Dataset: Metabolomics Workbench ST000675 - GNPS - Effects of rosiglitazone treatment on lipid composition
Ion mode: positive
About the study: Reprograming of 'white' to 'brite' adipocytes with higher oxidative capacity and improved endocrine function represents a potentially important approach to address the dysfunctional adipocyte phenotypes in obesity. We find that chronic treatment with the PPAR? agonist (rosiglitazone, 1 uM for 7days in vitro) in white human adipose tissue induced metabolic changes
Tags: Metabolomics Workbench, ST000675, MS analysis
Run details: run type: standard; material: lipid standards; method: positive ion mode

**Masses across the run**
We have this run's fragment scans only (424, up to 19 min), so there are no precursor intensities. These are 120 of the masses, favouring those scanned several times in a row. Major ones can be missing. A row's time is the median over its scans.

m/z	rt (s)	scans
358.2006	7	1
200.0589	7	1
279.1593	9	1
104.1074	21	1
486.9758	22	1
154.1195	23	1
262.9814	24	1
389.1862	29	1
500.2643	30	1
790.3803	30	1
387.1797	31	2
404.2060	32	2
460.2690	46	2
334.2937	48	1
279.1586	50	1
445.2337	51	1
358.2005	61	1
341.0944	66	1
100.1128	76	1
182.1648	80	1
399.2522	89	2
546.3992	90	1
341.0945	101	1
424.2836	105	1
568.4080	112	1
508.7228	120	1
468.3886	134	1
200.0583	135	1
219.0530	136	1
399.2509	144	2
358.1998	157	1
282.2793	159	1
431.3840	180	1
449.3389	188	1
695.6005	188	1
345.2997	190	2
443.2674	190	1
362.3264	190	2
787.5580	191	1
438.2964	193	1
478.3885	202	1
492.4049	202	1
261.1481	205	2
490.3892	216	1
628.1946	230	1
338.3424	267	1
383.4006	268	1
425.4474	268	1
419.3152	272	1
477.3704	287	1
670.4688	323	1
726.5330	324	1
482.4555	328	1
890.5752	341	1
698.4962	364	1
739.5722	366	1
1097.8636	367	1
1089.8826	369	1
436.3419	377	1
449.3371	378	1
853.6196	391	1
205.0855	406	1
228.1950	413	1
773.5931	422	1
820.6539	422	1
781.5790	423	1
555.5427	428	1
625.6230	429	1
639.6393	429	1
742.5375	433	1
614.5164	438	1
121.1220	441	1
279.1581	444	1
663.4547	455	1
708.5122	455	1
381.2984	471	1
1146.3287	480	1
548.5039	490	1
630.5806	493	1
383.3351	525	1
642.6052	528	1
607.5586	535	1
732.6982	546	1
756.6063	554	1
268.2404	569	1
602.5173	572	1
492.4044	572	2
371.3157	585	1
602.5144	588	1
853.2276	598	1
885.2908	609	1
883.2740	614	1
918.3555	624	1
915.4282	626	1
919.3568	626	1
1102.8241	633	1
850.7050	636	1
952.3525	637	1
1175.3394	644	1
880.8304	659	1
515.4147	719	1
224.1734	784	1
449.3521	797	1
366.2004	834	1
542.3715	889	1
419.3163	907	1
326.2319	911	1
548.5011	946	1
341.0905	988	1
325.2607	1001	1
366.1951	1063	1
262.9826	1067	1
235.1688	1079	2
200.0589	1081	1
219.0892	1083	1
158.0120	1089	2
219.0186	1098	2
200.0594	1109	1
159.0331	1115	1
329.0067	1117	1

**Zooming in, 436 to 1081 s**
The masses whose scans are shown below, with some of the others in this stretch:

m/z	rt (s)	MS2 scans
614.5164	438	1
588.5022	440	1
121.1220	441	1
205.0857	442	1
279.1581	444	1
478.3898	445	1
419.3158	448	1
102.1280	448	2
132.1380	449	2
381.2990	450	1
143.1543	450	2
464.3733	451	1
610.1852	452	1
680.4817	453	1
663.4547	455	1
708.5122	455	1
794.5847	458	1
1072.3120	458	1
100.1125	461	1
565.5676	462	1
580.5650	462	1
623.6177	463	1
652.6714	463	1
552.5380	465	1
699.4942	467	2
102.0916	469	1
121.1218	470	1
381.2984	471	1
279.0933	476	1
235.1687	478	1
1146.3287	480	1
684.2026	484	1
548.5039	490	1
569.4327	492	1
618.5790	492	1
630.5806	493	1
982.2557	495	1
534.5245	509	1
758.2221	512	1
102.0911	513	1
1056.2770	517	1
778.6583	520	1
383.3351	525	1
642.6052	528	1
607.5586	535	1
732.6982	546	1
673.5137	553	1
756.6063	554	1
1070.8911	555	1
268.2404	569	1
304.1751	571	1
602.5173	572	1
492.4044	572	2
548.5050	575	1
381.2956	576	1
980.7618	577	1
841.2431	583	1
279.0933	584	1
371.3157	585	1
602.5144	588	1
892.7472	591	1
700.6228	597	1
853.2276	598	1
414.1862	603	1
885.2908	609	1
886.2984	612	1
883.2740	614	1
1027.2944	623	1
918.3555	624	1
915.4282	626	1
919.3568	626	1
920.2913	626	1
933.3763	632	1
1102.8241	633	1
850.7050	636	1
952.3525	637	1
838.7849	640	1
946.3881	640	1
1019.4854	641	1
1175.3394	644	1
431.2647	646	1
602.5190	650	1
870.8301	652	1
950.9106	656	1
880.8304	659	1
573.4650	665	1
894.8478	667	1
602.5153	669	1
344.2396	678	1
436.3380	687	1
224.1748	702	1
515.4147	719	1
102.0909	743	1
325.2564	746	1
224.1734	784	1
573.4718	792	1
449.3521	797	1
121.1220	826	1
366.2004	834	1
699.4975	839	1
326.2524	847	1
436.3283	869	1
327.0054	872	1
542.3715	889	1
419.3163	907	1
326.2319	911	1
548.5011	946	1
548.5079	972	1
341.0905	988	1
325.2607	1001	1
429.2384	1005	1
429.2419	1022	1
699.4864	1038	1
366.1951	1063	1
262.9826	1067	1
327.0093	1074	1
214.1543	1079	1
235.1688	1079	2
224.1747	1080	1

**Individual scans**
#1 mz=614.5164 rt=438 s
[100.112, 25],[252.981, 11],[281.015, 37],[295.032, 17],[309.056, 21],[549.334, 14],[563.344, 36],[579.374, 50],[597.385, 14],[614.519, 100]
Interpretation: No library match. No confident formula. Small ions: 100.112 C6H14N+.

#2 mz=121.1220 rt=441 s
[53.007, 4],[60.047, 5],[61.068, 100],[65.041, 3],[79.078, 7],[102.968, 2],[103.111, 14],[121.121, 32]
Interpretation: Ion formula probably C6H17O2+. Much of the strong signal is not assigned to this ion.

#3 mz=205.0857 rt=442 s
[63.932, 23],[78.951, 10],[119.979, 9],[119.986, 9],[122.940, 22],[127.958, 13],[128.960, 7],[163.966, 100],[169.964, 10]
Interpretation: Reads as inorganic or metal-containing ion.

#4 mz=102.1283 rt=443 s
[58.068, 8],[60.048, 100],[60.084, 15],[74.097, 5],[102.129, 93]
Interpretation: Ion formula probably C6H16N+.

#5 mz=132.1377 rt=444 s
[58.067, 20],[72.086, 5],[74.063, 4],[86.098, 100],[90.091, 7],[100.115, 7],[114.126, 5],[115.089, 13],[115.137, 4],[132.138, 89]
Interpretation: Ion C7H18NO+, likely [M+H]+ of C7H17NO; structure open. Likely class: Organonitrogen compounds.
Peaks: 132.138 C7H18NO+ (precursor) | 90.091 C4H12NO+ loss of C3H6 | 86.098 C5H12N+ loss of C2H6O

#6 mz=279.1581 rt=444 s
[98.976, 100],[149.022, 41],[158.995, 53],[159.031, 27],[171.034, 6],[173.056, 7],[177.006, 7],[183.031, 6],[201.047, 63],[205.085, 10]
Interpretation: Probably not a sample metabolite as such: calcium adduct ion, CaC10H27N2O4+.

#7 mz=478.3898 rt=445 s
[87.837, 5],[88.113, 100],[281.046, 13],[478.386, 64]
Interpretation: Ion formula probably C29H52NO4+. Likely class: Steroids and steroid derivatives.
Peaks: 478.386 C29H52NO4+ (precursor) | 88.113 C5H14N+

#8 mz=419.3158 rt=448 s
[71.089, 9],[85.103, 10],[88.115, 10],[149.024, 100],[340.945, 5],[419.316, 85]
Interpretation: Ion formula probably C26H43O4+.
Peaks: 419.316 C26H43O4+ (precursor) | 149.024 C8H5O3+

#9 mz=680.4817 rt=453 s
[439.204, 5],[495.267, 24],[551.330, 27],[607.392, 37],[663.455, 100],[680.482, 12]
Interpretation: [M+NH4]+ of C42H63O4P, probably Tris(2,4-di-tert-butylphenyl)phosphate, CC(C)(C)c1ccc(OP(=O)(Oc2ccc(C(C)(C)C)cc2C(C)(C)C)Oc2ccc(C(C)(C)C)cc2C(C)(C)C)c(C(C)(C)C)c1. Likely class: Organic phosphoric acids and derivatives.
Ranked candidates for C42H63O4P [M+NH4]+: Tris(2,4-di-tert-butylphenyl)phosphate, CC(C)(C)c1ccc(OP(=O)(Oc2ccc(C(C)(C)C)cc2C(C)(C)C)Oc2ccc(C(C)(C)C)cc2C(C)(C)C)c(C(C)(C)C)c1, p=0.73 | not listed, p=0.27
Peaks: 680.482 C42H67NO4P+ (precursor) | 663.455 C42H64O4P+ loss of NH3 | 607.392 C38H56O4P+ loss of C4H11N | 551.330 C34H48O4P+ | 495.267 C30H40O4P+ | 439.204 C26H32O4P+

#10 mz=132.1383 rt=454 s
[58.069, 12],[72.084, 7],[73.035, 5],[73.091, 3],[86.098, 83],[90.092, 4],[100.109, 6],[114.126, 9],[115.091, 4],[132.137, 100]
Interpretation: Ion C7H18NO+, likely [M+H]+ of C7H17NO; structure open. Likely class: Organonitrogen compounds.
Peaks: 132.137 C7H18NO+ (precursor) | 90.092 C4H12NO+ loss of C3H6 | 86.098 C5H12N+ loss of C2H6O

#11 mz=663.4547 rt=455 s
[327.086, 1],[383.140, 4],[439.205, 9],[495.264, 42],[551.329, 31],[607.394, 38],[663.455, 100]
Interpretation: Comes out with scan 9, and together they fit one molecule, C42H63O4P, as [M+NH4]+ there and [M+H]+ here. Neutral formula C42H63O4P ([M+H]+); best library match Tris(2,4-di-tert-butylphenyl)phosphate, SMILES c1cc(OP(=O)(Oc2ccc(C(C)(C)C)cc2C(C)(C)C)Oc2ccc(C(C)(C)C)cc2C(C)(C)C)c(C(C)(C)C)cc1C(C)(C)C. (Organic phosphoric acids and derivatives).
Peaks: 663.455 C42H64O4P+ (precursor) | 607.394 C38H56O4P+ loss of C4H8 | 551.329 C34H48O4P+ | 495.264 C30H40O4P+ | 439.205 C26H32O4P+ | 383.140 C22H24O4P+

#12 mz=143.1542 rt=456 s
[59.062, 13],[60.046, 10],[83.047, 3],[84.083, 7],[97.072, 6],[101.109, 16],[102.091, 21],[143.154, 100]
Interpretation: Ion formula probably C8H19N2+. This scan alone may not settle the call.

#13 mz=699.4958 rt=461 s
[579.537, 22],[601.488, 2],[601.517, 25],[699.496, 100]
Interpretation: Ion C37H73NaO8P+, likely [M+Na]+ of C37H73O8P; structure open. Likely class: Glycerophospholipids. This scan alone may not settle the call.
Peaks: 699.496 C37H73NaO8P+ (precursor) | 601.517 C37H70NaO4+ loss of H3PO4 | 601.488 C33H71NaO5P+ loss of C4H2O3 | 579.537 C35H72NaO4+

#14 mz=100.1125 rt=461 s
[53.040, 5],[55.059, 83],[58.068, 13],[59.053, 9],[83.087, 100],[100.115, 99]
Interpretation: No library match. No confident formula. Losses from the precursor: NH3 to 83.087. Small ions: 83.087 C6H11+.

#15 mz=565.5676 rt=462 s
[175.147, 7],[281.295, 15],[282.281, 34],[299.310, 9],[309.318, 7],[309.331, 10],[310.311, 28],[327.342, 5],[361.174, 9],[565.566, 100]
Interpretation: Likely N-[2-(hexadecanoylamino)ethyl]octadecanamide, CCCCCCCCCCCCCCCCCC(=O)NCCNC(=O)CCCCCCCCCCCCCCC or a close isomer (C36H72N2O2, [M+H]+).
Peaks: 565.566 C36H73N2O2+ (precursor) | 310.311 C20H40NO+ | 309.318 C21H41O+ | 282.281 C18H36NO+ | 281.295 C18H37N2+ | 175.147 C13H19+

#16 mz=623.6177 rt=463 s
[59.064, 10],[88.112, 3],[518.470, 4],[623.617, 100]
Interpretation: Ion formula probably C41H83OS+. This scan alone may not settle the call.

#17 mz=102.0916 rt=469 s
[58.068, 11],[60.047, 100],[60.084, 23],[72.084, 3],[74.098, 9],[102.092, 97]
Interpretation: Ion formula probably C5H12NO+.

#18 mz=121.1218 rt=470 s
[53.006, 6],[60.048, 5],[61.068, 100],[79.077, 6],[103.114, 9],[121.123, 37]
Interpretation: Ion formula probably C6H17O2+. Much of the strong signal is not assigned to this ion.

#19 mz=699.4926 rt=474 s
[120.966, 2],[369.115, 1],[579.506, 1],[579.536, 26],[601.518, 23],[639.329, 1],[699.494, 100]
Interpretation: Ion C37H73NaO8P+, likely [M+Na]+ of C37H73O8P; structure open. Likely class: Glycerophospholipids.
Peaks: 699.494 C37H73NaO8P+ (precursor) | 601.518 C37H70NaO4+ loss of H3PO4 | 579.536 C35H72NaO4+

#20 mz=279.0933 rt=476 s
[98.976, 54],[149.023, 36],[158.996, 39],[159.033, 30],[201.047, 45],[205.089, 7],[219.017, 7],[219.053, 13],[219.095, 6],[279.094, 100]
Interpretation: Composition C18H16OP+; not identified further. Much of the strong signal is not assigned to this ion.

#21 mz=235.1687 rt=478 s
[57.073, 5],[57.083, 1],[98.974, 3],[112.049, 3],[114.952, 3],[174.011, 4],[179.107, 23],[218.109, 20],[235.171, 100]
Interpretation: Tentatively 3,5-Ditert-butyl-4-hydroxybenzaldehyde, CC(C)(C)c1cc(C=O)cc(C(C)(C)C)c1O or a related isomer (C15H22O2, [M+H]+).

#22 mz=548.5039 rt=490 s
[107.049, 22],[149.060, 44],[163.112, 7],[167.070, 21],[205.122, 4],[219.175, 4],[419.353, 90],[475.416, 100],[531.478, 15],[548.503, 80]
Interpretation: Likely Irganox 1076, CCCCCCCCCCCCCCCCCCOC(=O)CCc1cc(C(C)(C)C)c(O)c(C(C)(C)C)c1 or a close isomer (C35H62O3, [M+NH4]+). Likely class: Fatty Acyls.
Ranked candidates for C35H62O3 [M+NH4]+: Irganox 1076, CCCCCCCCCCCCCCCCCCOC(=O)CCc1cc(C(C)(C)C)c(O)c(C(C)(C)C)c1, p=0.41 | not listed, p=0.59
Peaks: 548.503 C35H66NO3+ (precursor) | 531.478 C35H63O3+ loss of NH3 | 475.416 C31H55O3+ loss of C4H11N | 419.353 C27H47O3+ | 205.122 C13H17O2+ | 167.070 C9H11O3+ | 163.112 C11H15O+ | 149.060 C9H9O2+ | 107.049 C7H7O+

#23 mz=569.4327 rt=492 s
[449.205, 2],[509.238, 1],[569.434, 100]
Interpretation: Comes out with scan 22, and together they fit one molecule, C35H62O3, as [M+NH4]+ there and [M+K]+ here. That would make the ion C35H62KO3+.

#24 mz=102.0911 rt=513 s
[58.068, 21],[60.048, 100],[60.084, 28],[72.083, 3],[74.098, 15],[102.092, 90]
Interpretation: Ion formula probably C5H12NO+.

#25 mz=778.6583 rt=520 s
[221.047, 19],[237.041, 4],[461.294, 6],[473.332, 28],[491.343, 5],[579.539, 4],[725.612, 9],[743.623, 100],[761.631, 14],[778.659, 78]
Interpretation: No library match. No confident formula. Losses from the precursor: NH3 to 761.631, H2O + NH3 to 743.623.

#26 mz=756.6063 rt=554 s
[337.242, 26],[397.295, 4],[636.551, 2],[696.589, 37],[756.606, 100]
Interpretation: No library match. Formula candidates: C47H82NO6+ 0.09. Losses from the precursor: C2H4O2 to 696.589.

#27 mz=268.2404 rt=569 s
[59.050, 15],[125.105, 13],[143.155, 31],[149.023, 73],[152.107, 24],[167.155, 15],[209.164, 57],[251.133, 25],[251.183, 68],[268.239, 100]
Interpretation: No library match. No confident formula. Small ions: 143.155 C8H19N2+, 59.050 C3H7O+.

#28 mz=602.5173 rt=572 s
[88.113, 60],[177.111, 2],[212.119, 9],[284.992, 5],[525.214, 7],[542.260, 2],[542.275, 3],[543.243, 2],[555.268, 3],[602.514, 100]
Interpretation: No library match. Formula candidates: C38H68NO4+ 0.10. Small ions: 88.113 C5H14N+.

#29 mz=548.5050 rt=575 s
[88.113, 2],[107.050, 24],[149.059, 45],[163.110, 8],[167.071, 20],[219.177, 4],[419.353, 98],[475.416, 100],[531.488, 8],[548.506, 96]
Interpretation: Likely Irganox 1076, CCCCCCCCCCCCCCCCCCOC(=O)CCc1cc(C(C)(C)C)c(O)c(C(C)(C)C)c1 or a close isomer (C35H62O3, [M+NH4]+). Likely class: Fatty Acyls.
Ranked candidates for C35H62O3 [M+NH4]+: Irganox 1076, CCCCCCCCCCCCCCCCCCOC(=O)CCc1cc(C(C)(C)C)c(O)c(C(C)(C)C)c1, p=0.41 | not listed, p=0.59
Peaks: 548.506 C35H66NO3+ (precursor) | 475.416 C31H55O3+ loss of C4H11N | 419.353 C27H47O3+ | 167.071 C9H11O3+ | 149.059 C9H9O2+ | 107.050 C7H7O+

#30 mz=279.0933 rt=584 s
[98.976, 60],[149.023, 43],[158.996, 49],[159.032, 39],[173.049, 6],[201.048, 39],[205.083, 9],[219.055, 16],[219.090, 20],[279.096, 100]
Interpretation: Composition C18H16OP+; not identified further. Much of the strong signal is not assigned to this ion.

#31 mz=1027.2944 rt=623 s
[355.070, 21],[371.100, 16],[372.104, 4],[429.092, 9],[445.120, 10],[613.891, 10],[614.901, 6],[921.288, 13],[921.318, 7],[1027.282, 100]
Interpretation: Reads as siloxane background ion.

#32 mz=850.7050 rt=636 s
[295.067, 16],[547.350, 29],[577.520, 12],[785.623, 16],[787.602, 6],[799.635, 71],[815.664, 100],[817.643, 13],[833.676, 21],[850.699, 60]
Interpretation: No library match. No confident formula. Losses from the precursor: NH3 to 833.676, H2O + NH3 to 815.664.

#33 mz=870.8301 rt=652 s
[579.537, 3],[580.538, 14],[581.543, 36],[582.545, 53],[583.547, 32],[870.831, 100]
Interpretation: Ion formula probably C57H108NO4+. This ion alone may not settle the call.
Peaks: 870.831 C57H108NO4+ (precursor) | 583.547 C40H71O2+ | 582.545 C36H72NO4+ | 579.537 C37H71O4+

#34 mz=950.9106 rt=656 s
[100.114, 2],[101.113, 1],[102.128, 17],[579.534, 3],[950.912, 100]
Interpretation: Ion formula probably C60H120NO6+.
Peaks: 950.912 C60H120NO6+ (precursor) | 579.534 C37H71O4+

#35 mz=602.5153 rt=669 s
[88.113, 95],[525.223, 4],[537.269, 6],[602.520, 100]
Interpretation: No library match. Formula candidates: C38H68NO4+ 0.29. Small ions: 88.113 C5H14N+.

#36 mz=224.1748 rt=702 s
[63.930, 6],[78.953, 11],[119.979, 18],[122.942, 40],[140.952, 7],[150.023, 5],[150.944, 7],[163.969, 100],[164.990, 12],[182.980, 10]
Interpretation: Reads as inorganic or metal-containing ion.

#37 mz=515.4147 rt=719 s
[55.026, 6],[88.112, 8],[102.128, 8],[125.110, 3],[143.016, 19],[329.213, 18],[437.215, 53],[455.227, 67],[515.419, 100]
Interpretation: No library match. No confident formula. Small ions: 102.128 C6H16N+, 88.112 C5H14N+.

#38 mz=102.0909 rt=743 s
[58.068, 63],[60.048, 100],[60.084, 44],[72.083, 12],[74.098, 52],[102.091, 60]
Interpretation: Ion formula probably C5H12NO+.

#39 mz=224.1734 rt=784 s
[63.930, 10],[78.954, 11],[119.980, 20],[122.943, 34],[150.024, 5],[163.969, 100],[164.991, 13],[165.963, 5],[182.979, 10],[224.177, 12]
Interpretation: Reads as inorganic or metal-containing ion.

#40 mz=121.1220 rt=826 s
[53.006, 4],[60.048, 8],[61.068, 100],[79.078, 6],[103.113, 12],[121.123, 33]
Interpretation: Ion formula probably C6H17O2+. Much of the strong signal is not assigned to this ion.

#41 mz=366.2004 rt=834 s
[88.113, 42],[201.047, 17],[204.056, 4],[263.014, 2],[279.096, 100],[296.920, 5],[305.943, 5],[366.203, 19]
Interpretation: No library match. Formula candidates: C22H28N3S+ 0.14. Small ions: 88.113 C5H14N+.

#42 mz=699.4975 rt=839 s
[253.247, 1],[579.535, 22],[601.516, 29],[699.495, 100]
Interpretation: Ion C37H73NaO8P+, likely [M+Na]+ of C37H73O8P; structure open. Likely class: Glycerophospholipids.
Peaks: 699.495 C37H73NaO8P+ (precursor) | 601.516 C37H70NaO4+ loss of H3PO4 | 579.535 C35H72NaO4+

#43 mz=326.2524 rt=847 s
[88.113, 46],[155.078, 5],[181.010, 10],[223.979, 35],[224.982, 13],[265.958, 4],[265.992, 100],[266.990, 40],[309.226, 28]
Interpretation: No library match. No confident formula. Losses from the precursor: NH3 to 309.226. Small ions: 88.113 C5H14N+.

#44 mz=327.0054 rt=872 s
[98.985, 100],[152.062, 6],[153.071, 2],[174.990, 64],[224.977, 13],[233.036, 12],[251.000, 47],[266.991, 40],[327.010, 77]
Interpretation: Composition C9H19Cl3O4P+; not identified further.

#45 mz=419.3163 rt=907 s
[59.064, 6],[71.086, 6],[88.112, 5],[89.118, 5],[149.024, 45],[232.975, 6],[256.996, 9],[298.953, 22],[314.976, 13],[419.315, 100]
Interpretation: Composition C26H43O4+; not identified further.

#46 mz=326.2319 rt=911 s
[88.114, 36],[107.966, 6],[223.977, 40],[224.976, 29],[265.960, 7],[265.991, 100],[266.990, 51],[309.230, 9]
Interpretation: Ion formula probably C18H32NO4+. Much of the strong signal is not assigned to this ion.

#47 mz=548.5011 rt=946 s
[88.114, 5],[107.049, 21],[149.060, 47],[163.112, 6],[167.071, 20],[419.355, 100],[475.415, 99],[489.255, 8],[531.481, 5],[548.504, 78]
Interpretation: Likely Irganox 1076, CCCCCCCCCCCCCCCCCCOC(=O)CCc1cc(C(C)(C)C)c(O)c(C(C)(C)C)c1 or a close isomer (C35H62O3, [M+NH4]+). Likely class: Fatty Acyls.
Ranked candidates for C35H62O3 [M+NH4]+: Irganox 1076, CCCCCCCCCCCCCCCCCCOC(=O)CCc1cc(C(C)(C)C)c(O)c(C(C)(C)C)c1, p=0.39 | octadecyl 3-(2,3-ditert-butyl-4-hydroxyphenyl)propanoate, CCCCCCCCCCCCCCCCCCOC(=O)CCc1ccc(O)c(C(C)(C)C)c1C(C)(C)C, p=0.03 | not listed, p=0.58
Peaks: 548.504 C35H66NO3+ (precursor) | 531.481 C35H63O3+ loss of NH3 | 475.415 C31H55O3+ loss of C4H11N | 419.355 C27H47O3+ | 167.071 C9H11O3+ | 163.112 C11H15O+ | 149.060 C9H9O2+ | 107.049 C7H7O+

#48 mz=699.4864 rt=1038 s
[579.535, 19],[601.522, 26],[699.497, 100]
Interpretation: Ion C37H73NaO8P+, likely [M+Na]+ of C37H73O8P; structure open. Likely class: Glycerophospholipids.
Peaks: 699.497 C37H73NaO8P+ (precursor) | 601.522 C37H70NaO4+ loss of H3PO4 | 579.535 C35H72NaO4+

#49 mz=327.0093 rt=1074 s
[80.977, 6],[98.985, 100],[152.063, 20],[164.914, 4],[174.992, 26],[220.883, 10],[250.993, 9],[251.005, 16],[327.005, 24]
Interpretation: Ion formula probably C9H19Cl3O4P+.

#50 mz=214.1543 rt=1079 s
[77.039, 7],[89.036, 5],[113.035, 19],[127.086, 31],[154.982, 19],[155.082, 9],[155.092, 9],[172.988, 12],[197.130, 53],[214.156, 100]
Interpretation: Ion C10H20N3O2+, likely [M+H]+ of C10H19N3O2; structure open.
Peaks: 214.156 C10H20N3O2+ (precursor) | 197.130 C10H17N2O2+ loss of NH3 | 155.082 C7H11N2O2+ loss of C3H9N | 127.086 C6H11N2O+ loss of C4H9NO | 113.035 C4H5N2O2+ | 89.036 C2H5N2O2+ | 77.039 C6H5+

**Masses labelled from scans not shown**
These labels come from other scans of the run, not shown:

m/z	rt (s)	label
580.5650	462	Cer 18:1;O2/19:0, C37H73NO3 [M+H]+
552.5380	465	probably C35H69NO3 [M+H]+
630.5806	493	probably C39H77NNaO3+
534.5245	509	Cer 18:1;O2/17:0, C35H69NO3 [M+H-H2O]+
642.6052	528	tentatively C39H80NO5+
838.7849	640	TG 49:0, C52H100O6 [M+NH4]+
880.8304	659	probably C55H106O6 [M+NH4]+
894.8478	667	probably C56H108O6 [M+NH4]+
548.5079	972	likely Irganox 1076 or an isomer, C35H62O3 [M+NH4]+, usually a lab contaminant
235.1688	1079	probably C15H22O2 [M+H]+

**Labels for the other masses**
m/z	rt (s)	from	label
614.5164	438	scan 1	unknown
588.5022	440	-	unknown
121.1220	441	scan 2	tentatively C6H17O2+ (the spectrum may be mixed)
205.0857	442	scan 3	probably an inorganic or metal-containing ion
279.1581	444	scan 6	probably a calcium adduct ion
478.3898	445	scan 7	tentatively C29H52NO4+
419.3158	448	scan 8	tentatively C26H43O4+
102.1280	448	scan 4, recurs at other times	tentatively C6H16N+ (perhaps background, or a peak's tail)
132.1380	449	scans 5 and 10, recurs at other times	probably C7H17NO [M+H]+ (perhaps background, or a peak's tail)
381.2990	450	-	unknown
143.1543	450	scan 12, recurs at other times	tentatively C8H19N2+ (perhaps background, or a peak's tail)
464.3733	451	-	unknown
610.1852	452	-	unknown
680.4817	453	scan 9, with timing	probably [M+NH4]+ of the molecule that gives 663.4547 (putatively Tris(2,4-di-tert-butylphenyl)phosphate), usually a lab contaminant
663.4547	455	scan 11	putatively Tris(2,4-di-tert-butylphenyl)phosphate, C42H63O4P [M+H]+, usually a lab contaminant
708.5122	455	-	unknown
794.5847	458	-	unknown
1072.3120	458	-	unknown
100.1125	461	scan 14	unknown
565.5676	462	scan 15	likely N-[2-(hexadecanoylamino)ethyl]octadecanamide or an isomer, C36H72N2O2 [M+H]+, usually a lab contaminant
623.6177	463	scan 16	tentatively C41H83OS+
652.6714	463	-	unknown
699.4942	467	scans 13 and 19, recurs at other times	probably C37H73O8P [M+Na]+ (perhaps background, or a peak's tail)
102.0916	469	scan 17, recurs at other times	tentatively C5H12NO+ (perhaps background, or a peak's tail)
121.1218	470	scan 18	tentatively C6H17O2+ (the spectrum may be mixed)
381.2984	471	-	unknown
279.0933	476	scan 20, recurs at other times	probably C18H16OP+ (the spectrum may be mixed) (perhaps background, or a peak's tail)
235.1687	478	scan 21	tentatively 3,5-Ditert-butyl-4-hydroxybenzaldehyde or an isomer, C15H22O2 [M+H]+, usually a lab contaminant
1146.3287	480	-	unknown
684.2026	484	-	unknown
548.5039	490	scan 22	likely Irganox 1076 or an isomer, C35H62O3 [M+NH4]+, usually a lab contaminant
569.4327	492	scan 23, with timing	probably [M+K]+ of the molecule that gives 548.5039 (likely Irganox 1076 or an isomer), usually a lab contaminant
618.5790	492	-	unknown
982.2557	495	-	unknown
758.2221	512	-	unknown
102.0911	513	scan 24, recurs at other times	tentatively C5H12NO+ (perhaps background, or a peak's tail)
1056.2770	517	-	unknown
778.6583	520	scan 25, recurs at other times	unknown (perhaps background, or a peak's tail)
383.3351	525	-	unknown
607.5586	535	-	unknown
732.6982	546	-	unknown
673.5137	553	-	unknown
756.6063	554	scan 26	unknown
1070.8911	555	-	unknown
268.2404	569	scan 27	unknown
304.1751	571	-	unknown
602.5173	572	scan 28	unknown
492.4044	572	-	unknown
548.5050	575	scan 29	likely Irganox 1076 or an isomer, C35H62O3 [M+NH4]+, usually a lab contaminant
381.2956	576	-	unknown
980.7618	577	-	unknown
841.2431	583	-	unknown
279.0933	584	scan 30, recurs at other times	probably C18H16OP+ (the spectrum may be mixed) (perhaps background, or a peak's tail)
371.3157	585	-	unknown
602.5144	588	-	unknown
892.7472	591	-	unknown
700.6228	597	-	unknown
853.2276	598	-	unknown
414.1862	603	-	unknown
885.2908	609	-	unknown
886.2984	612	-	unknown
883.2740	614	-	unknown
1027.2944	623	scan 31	probably a siloxane background ion
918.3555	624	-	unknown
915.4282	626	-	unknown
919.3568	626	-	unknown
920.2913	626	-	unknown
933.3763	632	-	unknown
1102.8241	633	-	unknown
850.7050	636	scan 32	unknown
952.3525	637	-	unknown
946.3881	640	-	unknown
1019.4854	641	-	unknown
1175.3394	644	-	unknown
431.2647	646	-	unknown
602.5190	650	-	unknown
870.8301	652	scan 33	tentatively C57H108NO4+
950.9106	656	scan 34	tentatively C60H120NO6+
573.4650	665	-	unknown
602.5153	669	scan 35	unknown
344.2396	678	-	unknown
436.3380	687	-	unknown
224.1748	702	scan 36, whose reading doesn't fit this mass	unknown
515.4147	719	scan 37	unknown
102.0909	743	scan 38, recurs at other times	tentatively C5H12NO+ (perhaps background, or a peak's tail)
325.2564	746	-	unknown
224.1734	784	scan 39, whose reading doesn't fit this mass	unknown
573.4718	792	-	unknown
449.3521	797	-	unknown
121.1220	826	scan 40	tentatively C6H17O2+ (the spectrum may be mixed)
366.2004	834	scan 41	unknown
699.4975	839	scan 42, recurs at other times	probably C37H73O8P [M+Na]+ (perhaps background, or a peak's tail)
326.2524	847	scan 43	unknown
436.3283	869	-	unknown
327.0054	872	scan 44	probably C9H19Cl3O4P+
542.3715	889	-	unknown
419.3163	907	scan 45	probably C26H43O4+
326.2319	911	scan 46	tentatively C18H32NO4+ (the spectrum may be mixed)
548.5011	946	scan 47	likely Irganox 1076 or an isomer, C35H62O3 [M+NH4]+, usually a lab contaminant
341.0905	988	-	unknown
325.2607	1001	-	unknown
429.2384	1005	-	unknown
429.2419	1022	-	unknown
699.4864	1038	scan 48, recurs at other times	probably C37H73O8P [M+Na]+ (perhaps background, or a peak's tail)
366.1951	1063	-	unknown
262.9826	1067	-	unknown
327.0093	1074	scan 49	tentatively C9H19Cl3O4P+
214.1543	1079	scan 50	probably C10H19N3O2 [M+H]+
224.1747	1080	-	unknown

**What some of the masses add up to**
- At 455 s, 2 masses probably come from one molecule, putatively Tris(2,4-di-tert-butylphenyl)phosphate (C42H63O4P), usually a lab contaminant: 663.4547 [M+H]+ and 680.4817 [M+NH4]+.
- At 490 s, 2 masses probably come from one molecule, likely Irganox 1076 or an isomer (C35H62O3), usually a lab contaminant: 548.5039 [M+NH4]+ and 569.4327 [M+K]+.